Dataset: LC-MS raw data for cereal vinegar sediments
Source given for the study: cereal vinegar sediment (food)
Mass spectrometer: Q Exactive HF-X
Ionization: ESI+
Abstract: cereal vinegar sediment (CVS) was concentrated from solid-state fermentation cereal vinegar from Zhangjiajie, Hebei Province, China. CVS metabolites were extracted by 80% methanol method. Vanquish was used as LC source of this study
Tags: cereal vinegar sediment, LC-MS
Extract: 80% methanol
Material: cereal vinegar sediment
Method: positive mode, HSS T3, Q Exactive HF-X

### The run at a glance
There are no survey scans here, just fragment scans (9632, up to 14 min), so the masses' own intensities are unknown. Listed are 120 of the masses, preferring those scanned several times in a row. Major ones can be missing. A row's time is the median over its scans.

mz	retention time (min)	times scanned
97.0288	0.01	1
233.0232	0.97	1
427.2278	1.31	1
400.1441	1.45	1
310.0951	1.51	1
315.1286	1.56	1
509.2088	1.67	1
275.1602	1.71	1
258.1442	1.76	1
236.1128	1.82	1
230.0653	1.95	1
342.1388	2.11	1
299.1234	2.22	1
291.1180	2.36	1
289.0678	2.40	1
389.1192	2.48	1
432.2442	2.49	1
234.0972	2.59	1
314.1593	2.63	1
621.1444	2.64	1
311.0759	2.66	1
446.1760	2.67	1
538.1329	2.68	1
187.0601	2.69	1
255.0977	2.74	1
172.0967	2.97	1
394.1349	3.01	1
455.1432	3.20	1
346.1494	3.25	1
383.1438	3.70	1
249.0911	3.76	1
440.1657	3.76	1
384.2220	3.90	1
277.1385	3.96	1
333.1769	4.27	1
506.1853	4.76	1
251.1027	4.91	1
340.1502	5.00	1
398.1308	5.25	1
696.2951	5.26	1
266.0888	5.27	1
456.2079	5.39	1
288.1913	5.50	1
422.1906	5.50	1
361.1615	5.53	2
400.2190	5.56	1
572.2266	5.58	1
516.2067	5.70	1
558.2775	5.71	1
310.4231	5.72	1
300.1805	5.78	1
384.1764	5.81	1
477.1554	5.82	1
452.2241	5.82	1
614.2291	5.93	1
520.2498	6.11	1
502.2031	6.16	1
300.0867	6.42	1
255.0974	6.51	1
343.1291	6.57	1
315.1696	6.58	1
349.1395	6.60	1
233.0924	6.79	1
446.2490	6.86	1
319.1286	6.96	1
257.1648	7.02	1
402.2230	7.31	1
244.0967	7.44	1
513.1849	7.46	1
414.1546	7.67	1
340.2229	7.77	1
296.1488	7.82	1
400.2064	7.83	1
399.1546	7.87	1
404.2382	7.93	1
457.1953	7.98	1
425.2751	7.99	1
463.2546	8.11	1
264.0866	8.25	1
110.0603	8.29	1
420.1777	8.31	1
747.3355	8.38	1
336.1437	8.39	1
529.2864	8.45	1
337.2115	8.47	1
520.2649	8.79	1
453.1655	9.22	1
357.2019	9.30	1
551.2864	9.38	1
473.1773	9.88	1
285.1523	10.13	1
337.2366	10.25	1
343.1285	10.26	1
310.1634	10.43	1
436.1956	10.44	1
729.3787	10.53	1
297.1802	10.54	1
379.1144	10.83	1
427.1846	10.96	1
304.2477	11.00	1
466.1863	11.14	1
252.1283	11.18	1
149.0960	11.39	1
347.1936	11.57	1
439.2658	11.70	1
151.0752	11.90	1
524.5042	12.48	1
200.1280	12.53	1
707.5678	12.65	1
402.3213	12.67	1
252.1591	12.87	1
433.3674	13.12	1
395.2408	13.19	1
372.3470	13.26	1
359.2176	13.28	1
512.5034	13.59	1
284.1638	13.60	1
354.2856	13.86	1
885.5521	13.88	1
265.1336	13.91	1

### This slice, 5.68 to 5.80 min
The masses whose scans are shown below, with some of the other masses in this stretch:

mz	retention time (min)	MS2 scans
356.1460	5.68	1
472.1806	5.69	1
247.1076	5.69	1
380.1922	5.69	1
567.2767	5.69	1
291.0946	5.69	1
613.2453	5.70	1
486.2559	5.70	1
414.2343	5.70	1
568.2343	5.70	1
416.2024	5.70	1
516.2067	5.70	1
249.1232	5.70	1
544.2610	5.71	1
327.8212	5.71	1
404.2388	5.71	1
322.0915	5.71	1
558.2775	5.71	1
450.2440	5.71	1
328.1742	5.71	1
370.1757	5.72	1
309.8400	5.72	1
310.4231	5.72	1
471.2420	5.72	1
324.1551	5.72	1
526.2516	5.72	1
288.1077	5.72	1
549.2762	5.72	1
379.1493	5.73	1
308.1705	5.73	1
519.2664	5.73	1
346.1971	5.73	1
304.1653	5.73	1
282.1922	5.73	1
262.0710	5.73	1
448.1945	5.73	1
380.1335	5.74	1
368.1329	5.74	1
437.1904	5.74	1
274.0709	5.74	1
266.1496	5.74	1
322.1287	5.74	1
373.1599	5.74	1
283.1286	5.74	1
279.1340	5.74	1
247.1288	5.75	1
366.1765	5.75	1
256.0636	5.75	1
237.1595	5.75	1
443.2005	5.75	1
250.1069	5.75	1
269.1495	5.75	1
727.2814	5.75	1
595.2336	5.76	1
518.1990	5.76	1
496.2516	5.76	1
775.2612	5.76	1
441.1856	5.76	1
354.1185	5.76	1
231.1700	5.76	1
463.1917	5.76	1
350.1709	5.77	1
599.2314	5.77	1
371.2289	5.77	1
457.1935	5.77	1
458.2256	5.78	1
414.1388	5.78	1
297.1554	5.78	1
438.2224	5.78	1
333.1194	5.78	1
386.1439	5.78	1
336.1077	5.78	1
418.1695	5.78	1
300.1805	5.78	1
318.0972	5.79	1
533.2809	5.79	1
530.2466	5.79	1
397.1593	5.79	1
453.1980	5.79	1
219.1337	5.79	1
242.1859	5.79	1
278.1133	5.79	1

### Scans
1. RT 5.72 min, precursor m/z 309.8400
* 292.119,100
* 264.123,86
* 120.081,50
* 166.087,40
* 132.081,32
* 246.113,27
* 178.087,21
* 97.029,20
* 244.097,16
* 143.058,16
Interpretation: Low-mass fragments fit 97.029 C5H5O2+. Formula: undetermined. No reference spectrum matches.

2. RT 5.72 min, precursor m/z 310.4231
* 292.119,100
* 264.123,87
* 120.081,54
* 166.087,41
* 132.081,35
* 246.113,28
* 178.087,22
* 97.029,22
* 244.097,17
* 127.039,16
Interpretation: Low-mass fragments fit 97.029 C5H5O2+. Formula: undetermined. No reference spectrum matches.

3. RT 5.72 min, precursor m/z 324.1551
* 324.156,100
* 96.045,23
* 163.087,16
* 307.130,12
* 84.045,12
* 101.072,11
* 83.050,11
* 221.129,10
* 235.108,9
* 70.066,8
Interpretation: Ion C15H22N3O5+, likely [M+H]+ of C15H21N3O5; structure open. Confidence 0.86.
Peak assignments: 70.066 C4H8N+; 83.050 C5H7O+; 84.045 C4H6NO+; 96.045 C5H6NO+; 101.072 C4H9N2O+; 163.087 C9H11N2O+; 221.129 C12H17N2O2+; 235.108 C12H15N2O3+; 307.130 C15H19N2O5+; 324.156 precursor

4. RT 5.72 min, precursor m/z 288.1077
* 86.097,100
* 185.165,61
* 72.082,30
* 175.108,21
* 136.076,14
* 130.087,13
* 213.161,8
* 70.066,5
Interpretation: Best ion formula, uncertain: C12H18NO7+. The call may need more than this one scan. Confidence 0.74.

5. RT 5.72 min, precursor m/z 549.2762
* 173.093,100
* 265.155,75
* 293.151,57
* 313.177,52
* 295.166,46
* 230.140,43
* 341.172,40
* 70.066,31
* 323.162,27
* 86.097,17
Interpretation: Best ion formula, uncertain: C23H41N4O11+. This ion alone may not settle the call. Confidence 0.51.
Peak assignments: 70.066 C4H8N+; 86.097 C5H12N+; 173.093 C7H13N2O3+; 230.140 C11H20NO4+; 265.155 C14H21N2O3+; 293.151 C15H21N2O4+; 295.166 C15H23N2O4+; 313.177 C15H25N2O5+; 323.162 C16H23N2O5+; 341.172 C16H25N2O6+

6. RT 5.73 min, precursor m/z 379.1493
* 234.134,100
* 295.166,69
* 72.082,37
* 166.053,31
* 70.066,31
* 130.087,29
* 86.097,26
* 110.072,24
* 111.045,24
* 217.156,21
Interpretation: Ranked ion formulas (unconfirmed): C18H23N2O7+ 0.64. The first would be C18H22N2O7 as [M+H]+. Assuming C18H23N2O7+: fragment formulas: 295.166 C15H23N2O4+, 130.087 C6H12NO2+, 111.045 C6H7O2+, 86.097 C5H12N+, 72.082 C4H10N+, 70.066 C4H8N+. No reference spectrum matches.

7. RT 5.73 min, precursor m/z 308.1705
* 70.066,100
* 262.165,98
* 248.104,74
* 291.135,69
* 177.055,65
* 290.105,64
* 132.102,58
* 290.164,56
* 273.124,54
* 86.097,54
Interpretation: Best ion formula, uncertain: C13H26NO7+. Confidence 0.52.
Peak assignments: 70.066 C4H8N+; 86.097 C5H12N+; 132.102 C6H14NO2+; 177.055 C10H9O3+

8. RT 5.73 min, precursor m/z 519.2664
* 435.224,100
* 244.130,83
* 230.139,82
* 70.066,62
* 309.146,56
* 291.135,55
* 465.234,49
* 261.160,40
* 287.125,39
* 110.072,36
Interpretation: Low-mass fragments fit 110.072 C5H8N3+, 70.066 C4H8N+. Commonly read as 110.072 (histidine immonium), 70.066 (proline immonium), though other structures fit. Formula: undetermined. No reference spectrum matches.

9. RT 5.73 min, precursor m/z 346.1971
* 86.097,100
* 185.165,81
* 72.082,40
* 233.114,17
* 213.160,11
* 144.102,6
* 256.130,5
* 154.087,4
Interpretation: Ion C15H28N3O6+, likely [M+H]+ of C15H27N3O6; structure open. Confidence 0.96. Class: Polypeptides.
Peak assignments: 72.082 C4H10N+; 86.097 C5H12N+; 144.102 C7H14NO2+; 154.087 C8H12NO2+; 185.165 C10H21N2O+; 213.160 C11H21N2O2+; 233.114 C9H17N2O5+; 256.130 C11H18N3O4+

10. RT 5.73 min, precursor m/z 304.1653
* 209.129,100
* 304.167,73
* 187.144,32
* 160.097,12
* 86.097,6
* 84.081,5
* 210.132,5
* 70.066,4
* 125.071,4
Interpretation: Best ion formula, uncertain: C16H22N3O3+. Confidence 0.53.
Peak assignments: 70.066 C4H8N+; 84.081 C5H10N+; 86.097 C5H12N+; 125.071 C6H9N2O+; 160.097 C7H14NO3+; 209.129 C11H17N2O2+; 304.167 precursor

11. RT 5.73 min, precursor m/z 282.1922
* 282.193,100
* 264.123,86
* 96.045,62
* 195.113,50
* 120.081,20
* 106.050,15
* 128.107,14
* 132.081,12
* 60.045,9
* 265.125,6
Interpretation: Low-mass fragments fit 106.050 C3H8NO3+, 60.045 C2H6NO+. Formula: undetermined. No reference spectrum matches.

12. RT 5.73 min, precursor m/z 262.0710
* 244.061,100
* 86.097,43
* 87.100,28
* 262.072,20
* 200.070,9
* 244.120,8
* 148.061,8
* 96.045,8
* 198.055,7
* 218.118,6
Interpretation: Ion C13H12NO5+, likely [M+H]+ of C13H11NO5; structure open. Confidence 0.95.
Peak assignments: 96.045 C5H6NO+; 198.055 C12H8NO2+; 244.061 C13H10NO4+; 262.072 precursor

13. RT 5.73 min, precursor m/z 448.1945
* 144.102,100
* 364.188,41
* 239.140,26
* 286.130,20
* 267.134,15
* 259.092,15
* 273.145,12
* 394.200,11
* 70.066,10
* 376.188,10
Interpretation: Low-mass fragments fit 144.102 C7H14NO2+, 70.066 C4H8N+. Formula: undetermined. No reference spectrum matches.

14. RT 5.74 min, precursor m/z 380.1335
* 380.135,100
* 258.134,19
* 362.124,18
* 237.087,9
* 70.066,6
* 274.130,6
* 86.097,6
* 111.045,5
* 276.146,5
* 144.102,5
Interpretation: Low-mass fragments fit 144.102 C7H14NO2+, 111.045 C6H7O2+, 86.097 C5H12N+, 70.066 C4H8N+. Commonly read as 86.097 (leucine or isoleucine immonium), 70.066 (proline immonium), though other structures fit. Formula: undetermined. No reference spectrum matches.

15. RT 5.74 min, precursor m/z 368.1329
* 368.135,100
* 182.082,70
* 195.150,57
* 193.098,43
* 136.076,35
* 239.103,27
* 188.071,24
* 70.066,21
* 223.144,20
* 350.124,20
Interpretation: Losses from the precursor: H2O to 350.124, C6H12O6 to 188.071. Low-mass fragments fit 136.076 C8H10NO+, 70.066 C4H8N+. Commonly read as 136.076 (tyrosine immonium), 70.066 (proline immonium), though other structures fit. Formula: undetermined. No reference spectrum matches.

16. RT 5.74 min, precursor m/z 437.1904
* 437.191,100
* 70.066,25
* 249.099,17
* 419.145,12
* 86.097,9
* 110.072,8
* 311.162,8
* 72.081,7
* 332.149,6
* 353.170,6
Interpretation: Low-mass fragments fit 110.072 C5H8N3+, 86.097 C5H12N+, 72.081 C4H10N+, 70.066 C4H8N+. Commonly read as 110.072 (histidine immonium), 86.097 (leucine or isoleucine immonium), 70.066 (proline immonium), though other structures fit. Formula: undetermined. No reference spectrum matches.

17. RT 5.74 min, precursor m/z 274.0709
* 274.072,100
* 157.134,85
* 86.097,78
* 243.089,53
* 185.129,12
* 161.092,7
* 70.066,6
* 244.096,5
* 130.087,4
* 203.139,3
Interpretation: Low-mass fragments fit 130.087 C6H12NO2+, 86.097 C5H12N+, 70.066 C4H8N+. Commonly read as 86.097 (leucine or isoleucine immonium), though other structures fit. Formula: undetermined. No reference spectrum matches.

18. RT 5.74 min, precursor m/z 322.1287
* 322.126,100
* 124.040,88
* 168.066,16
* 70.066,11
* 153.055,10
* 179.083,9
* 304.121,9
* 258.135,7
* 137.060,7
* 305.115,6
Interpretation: Losses from the precursor: H2O to 304.121. Low-mass fragments fit 168.066 C8H10NO3+, 153.055 C8H9O3+, 124.040 C6H6NO2+, 70.066 C4H8N+. Ranked ion formulas (unconfirmed): C8H26N3O6P2+ 0.36. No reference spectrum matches.

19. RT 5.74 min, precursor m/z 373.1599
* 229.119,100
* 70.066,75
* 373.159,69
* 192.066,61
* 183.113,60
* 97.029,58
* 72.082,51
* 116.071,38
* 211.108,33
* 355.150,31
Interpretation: Losses from the precursor: C6H10O5 to 211.108. Ranked ion formulas (unconfirmed): C16H25N2O8+ 0.88. The first would be C16H24N2O8 as [M+H]+. Assuming C16H25N2O8+: peaks explained: 229.119 C10H17N2O4+, 211.108 C10H15N2O3+, 192.066 C10H10NO3+, 183.113 C9H15N2O2+, 116.071 C5H10NO2+, 97.029 C5H5O2+, 72.082 C4H10N+, 70.066 C4H8N+. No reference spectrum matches.

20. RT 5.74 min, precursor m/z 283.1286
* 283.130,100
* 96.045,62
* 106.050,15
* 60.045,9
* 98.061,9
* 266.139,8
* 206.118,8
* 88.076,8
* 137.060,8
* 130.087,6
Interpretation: Ion C13H19N2O5+, likely [M+H]+ of C13H18N2O5; structure open. Confidence 0.76.
Peak assignments: 60.045 C2H6NO+; 88.076 C4H10NO+; 96.045 C5H6NO+; 98.061 C5H8NO+; 106.050 C3H8NO3+; 130.087 C6H12NO2+; 137.060 C8H9O2+; 206.118 C12H16NO2+; 283.130 precursor

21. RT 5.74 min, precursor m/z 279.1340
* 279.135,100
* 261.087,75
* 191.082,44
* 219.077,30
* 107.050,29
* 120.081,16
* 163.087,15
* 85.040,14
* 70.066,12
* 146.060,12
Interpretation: Best ion formula, uncertain: C14H19N2O4+. This ion alone may not settle the call. Confidence 0.64.
Peak assignments: 70.066 C4H8N+; 85.040 C3H5N2O+; 107.050 C7H7O+; 120.081 C8H10N+; 146.060 C9H8NO+; 163.087 C9H11N2O+; 191.082 C10H11N2O2+; 219.077 C11H11N2O3+; 279.135 precursor

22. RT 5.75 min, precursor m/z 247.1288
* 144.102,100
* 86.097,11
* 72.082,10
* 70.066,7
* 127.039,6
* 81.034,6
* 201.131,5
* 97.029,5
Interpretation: Ion C10H19N2O5+, likely [M+H]+ of C10H18N2O5; structure open. Confidence 1.00. Class: Carboxylic acids and derivatives.
Peak assignments: 70.066 C4H8N+; 72.082 C4H10N+; 81.034 C5H5O+; 86.097 C5H12N+; 97.029 C5H5O2+; 127.039 C6H7O3+; 144.102 C7H14NO2+

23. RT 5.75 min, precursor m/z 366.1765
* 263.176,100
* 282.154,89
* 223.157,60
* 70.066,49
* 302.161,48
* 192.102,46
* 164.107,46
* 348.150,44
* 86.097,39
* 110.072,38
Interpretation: Losses from the precursor: CH2O2 + H2O to 302.161. Low-mass fragments fit 164.107 C10H14NO+, 110.072 C5H8N3+, 86.097 C5H12N+, 70.066 C4H8N+. Commonly read as 110.072 (histidine immonium), 86.097 (leucine or isoleucine immonium), 70.066 (proline immonium), though other structures fit. Formula: undetermined. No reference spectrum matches.

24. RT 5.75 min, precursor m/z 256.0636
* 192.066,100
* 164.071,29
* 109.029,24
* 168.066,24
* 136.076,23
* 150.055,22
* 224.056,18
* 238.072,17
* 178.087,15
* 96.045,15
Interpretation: Best ion formula, uncertain: C11H14NO4S+. The call may need more than this one scan. Confidence 0.56.
Peak assignments: 96.045 C5H6NO+; 109.029 C6H5O2+; 136.076 C8H10NO+; 150.055 C8H8NO2+; 164.071 C9H10NO2+; 168.066 C8H10NO3+; 178.087 C10H12NO2+; 192.066 C10H10NO3+

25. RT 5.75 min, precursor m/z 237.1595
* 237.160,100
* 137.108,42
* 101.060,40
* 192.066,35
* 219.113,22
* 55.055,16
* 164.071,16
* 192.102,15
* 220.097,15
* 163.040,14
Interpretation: Best ion formula, uncertain: C13H21N2O2+. Confidence 0.78.
Peak assignments: 55.055 C4H7+; 101.060 C5H9O2+; 137.108 C8H13N2+; 164.071 C9H10NO2+; 192.102 C11H14NO2+; 237.160 precursor

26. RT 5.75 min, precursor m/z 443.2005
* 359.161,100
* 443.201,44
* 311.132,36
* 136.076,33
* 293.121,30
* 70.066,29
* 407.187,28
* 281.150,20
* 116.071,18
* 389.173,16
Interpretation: Losses from the precursor: C6H10O5 to 281.150. Low-mass fragments fit 136.076 C8H10NO+, 116.071 C5H10NO2+, 70.066 C4H8N+. Commonly read as 136.076 (tyrosine immonium), 70.066 (proline immonium), though other structures fit. Formula: undetermined. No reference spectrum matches.

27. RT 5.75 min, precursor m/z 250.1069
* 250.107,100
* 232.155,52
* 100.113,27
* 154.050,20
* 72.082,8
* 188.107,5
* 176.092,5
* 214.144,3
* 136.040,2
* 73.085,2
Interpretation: Low-mass fragments fit 154.050 C7H8NO3+, 100.113 C6H14N+, 72.082 C4H10N+. Formula: undetermined. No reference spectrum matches.

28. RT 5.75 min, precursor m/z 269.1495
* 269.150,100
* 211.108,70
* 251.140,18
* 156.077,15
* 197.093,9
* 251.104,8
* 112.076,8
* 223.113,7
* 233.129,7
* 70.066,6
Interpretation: The ion is C13H21N2O4+. Confidence 1.00.
Peak assignments: 70.066 C4H8N+; 112.076 C6H10NO+; 197.093 C9H13N2O3+; 211.108 C10H15N2O3+; 233.129 C13H17N2O2+; 251.140 C13H19N2O3+; 269.150 precursor

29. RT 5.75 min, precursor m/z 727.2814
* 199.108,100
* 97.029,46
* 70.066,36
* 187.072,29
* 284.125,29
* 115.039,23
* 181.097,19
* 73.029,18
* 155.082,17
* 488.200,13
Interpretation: Low-mass fragments fit 155.082 C7H11N2O2+, 115.039 C5H7O3+, 97.029 C5H5O2+, 73.029 C3H5O2+, 70.066 C4H8N+. Commonly read as 70.066 (proline immonium), though other structures fit. Formula: undetermined. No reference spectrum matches.

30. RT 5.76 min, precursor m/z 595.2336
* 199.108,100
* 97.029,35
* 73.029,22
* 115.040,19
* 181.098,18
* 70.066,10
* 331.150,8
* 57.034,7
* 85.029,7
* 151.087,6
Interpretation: Low-mass fragments fit 151.087 C8H11N2O+, 115.040 C5H7O3+, 97.029 C5H5O2+, 85.029 C4H5O2+, 73.029 C3H5O2+, 70.066 C4H8N+, 57.034 C3H5O+. Formula: undetermined. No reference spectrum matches.

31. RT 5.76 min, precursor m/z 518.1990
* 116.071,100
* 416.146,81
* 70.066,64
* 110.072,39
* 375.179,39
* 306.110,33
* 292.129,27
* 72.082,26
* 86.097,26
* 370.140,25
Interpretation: Low-mass fragments fit 116.071 C5H10NO2+, 110.072 C5H8N3+, 86.097 C5H12N+, 72.082 C4H10N+, 70.066 C4H8N+. Commonly read as 110.072 (histidine immonium), 86.097 (leucine or isoleucine immonium), 70.066 (proline immonium), though other structures fit. Formula: undetermined. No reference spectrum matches.

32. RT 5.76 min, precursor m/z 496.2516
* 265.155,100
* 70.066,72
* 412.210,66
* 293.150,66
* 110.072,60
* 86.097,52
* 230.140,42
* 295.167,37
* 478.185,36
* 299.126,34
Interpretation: Low-mass fragments fit 110.072 C5H8N3+, 86.097 C5H12N+, 70.066 C4H8N+. Commonly read as 110.072 (histidine immonium), 86.097 (leucine or isoleucine immonium), 70.066 (proline immonium), though other structures fit. Formula: undetermined. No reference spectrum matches.

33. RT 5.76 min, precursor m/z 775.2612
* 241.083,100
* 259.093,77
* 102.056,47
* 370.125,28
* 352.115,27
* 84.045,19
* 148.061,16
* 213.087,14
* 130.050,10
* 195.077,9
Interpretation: Best ion formula, uncertain: C30H43N6O18+. Confidence 0.52.
Peak assignments: 84.045 C4H6NO+; 102.056 C4H8NO2+; 130.050 C5H8NO3+; 148.061 C5H10NO4+; 195.077 C9H11N2O3+; 213.087 C9H13N2O4+; 241.083 C10H13N2O5+; 259.093 C10H15N2O6+

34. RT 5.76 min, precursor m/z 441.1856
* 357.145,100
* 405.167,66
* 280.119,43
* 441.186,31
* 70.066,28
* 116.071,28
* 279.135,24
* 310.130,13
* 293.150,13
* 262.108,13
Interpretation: Losses from the precursor: 2 H2O to 405.167, C6H10O5 to 279.135. Low-mass fragments fit 116.071 C5H10NO2+, 70.066 C4H8N+. Commonly read as 70.066 (proline immonium), though other structures fit. Formula: undetermined. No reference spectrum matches.

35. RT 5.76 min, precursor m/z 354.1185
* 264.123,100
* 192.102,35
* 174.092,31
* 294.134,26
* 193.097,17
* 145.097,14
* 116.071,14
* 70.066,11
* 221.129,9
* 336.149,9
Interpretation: Low-mass fragments fit 145.097 C6H13N2O2+, 116.071 C5H10NO2+, 70.066 C4H8N+. Formula: undetermined. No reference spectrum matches.

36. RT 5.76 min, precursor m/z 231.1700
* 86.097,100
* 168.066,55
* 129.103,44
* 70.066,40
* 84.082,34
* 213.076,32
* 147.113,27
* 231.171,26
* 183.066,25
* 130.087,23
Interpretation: The ion is C11H23N2O3+. Confidence 0.90. Class: Carboxylic acids and derivatives.
Peak assignments: 70.066 C4H8N+; 84.082 C5H10N+; 86.097 C5H12N+; 129.103 C6H13N2O+; 130.087 C6H12NO2+; 147.113 C6H15N2O2+; 231.171 precursor

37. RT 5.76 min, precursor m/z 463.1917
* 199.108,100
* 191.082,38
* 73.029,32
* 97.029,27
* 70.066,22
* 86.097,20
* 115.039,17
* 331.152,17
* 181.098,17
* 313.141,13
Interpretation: Best ion formula, uncertain: C19H31N2O11+. Confidence 0.72.
Peak assignments: 70.066 C4H8N+; 73.029 C3H5O2+; 86.097 C5H12N+; 97.029 C5H5O2+; 115.039 C5H7O3+; 181.098 C9H13N2O2+; 191.082 C10H11N2O2+; 199.108 C9H15N2O3+; 313.141 C14H21N2O6+; 331.152 C14H23N2O7+

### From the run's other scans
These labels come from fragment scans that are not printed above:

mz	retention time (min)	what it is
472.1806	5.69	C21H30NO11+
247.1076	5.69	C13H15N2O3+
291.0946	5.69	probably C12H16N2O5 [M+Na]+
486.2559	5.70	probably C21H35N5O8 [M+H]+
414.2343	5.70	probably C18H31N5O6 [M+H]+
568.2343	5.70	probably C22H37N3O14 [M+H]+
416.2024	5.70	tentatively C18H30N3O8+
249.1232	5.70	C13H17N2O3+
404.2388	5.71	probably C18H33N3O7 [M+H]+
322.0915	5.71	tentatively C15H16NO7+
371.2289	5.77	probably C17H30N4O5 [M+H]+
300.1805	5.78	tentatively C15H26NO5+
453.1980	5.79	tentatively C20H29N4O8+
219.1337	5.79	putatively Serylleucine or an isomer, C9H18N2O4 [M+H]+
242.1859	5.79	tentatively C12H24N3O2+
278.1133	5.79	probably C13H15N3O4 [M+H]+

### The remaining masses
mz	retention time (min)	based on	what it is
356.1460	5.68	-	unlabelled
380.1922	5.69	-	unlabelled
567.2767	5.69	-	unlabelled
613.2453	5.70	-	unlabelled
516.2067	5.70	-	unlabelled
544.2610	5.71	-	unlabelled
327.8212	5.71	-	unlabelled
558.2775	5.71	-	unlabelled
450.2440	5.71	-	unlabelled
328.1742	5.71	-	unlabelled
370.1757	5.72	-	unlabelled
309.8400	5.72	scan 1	unlabelled
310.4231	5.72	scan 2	unlabelled
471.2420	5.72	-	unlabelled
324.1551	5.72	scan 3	probably C15H21N3O5 [M+H]+
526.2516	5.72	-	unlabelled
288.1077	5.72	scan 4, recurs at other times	tentatively C12H18NO7+ (perhaps background, or a peak's tail)
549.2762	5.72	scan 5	tentatively C23H41N4O11+
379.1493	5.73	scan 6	unlabelled
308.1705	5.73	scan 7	tentatively C13H26NO7+
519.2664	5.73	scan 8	unlabelled
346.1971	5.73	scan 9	probably C15H27N3O6 [M+H]+
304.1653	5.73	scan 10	tentatively C16H22N3O3+
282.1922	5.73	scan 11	unlabelled
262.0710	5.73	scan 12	probably C13H11NO5 [M+H]+
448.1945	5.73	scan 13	unlabelled
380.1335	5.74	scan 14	unlabelled
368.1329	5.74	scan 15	unlabelled
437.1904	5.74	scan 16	unlabelled
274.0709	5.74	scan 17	unlabelled
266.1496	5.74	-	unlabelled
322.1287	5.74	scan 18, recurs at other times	unlabelled (perhaps background, or a peak's tail)
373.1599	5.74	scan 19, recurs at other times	unlabelled (perhaps background, or a peak's tail)
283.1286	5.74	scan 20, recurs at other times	probably C13H18N2O5 [M+H]+ (perhaps background, or a peak's tail)
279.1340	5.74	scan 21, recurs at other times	tentatively C14H19N2O4+ (perhaps background, or a peak's tail)
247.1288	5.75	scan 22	probably C10H18N2O5 [M+H]+
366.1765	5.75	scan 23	unlabelled
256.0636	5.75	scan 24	tentatively C11H14NO4S+
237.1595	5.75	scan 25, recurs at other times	tentatively C13H21N2O2+ (perhaps background, or a peak's tail)
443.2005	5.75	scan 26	unlabelled
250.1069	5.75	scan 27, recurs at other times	unlabelled (perhaps background, or a peak's tail)
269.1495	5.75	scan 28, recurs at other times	C13H21N2O4+ (perhaps background, or a peak's tail)
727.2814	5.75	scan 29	unlabelled
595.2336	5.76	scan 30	unlabelled
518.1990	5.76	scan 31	unlabelled
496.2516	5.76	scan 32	unlabelled
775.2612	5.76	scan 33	tentatively C30H43N6O18+
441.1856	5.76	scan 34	unlabelled
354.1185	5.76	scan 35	unlabelled
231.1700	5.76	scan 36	C11H23N2O3+
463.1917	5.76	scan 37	tentatively C19H31N2O11+
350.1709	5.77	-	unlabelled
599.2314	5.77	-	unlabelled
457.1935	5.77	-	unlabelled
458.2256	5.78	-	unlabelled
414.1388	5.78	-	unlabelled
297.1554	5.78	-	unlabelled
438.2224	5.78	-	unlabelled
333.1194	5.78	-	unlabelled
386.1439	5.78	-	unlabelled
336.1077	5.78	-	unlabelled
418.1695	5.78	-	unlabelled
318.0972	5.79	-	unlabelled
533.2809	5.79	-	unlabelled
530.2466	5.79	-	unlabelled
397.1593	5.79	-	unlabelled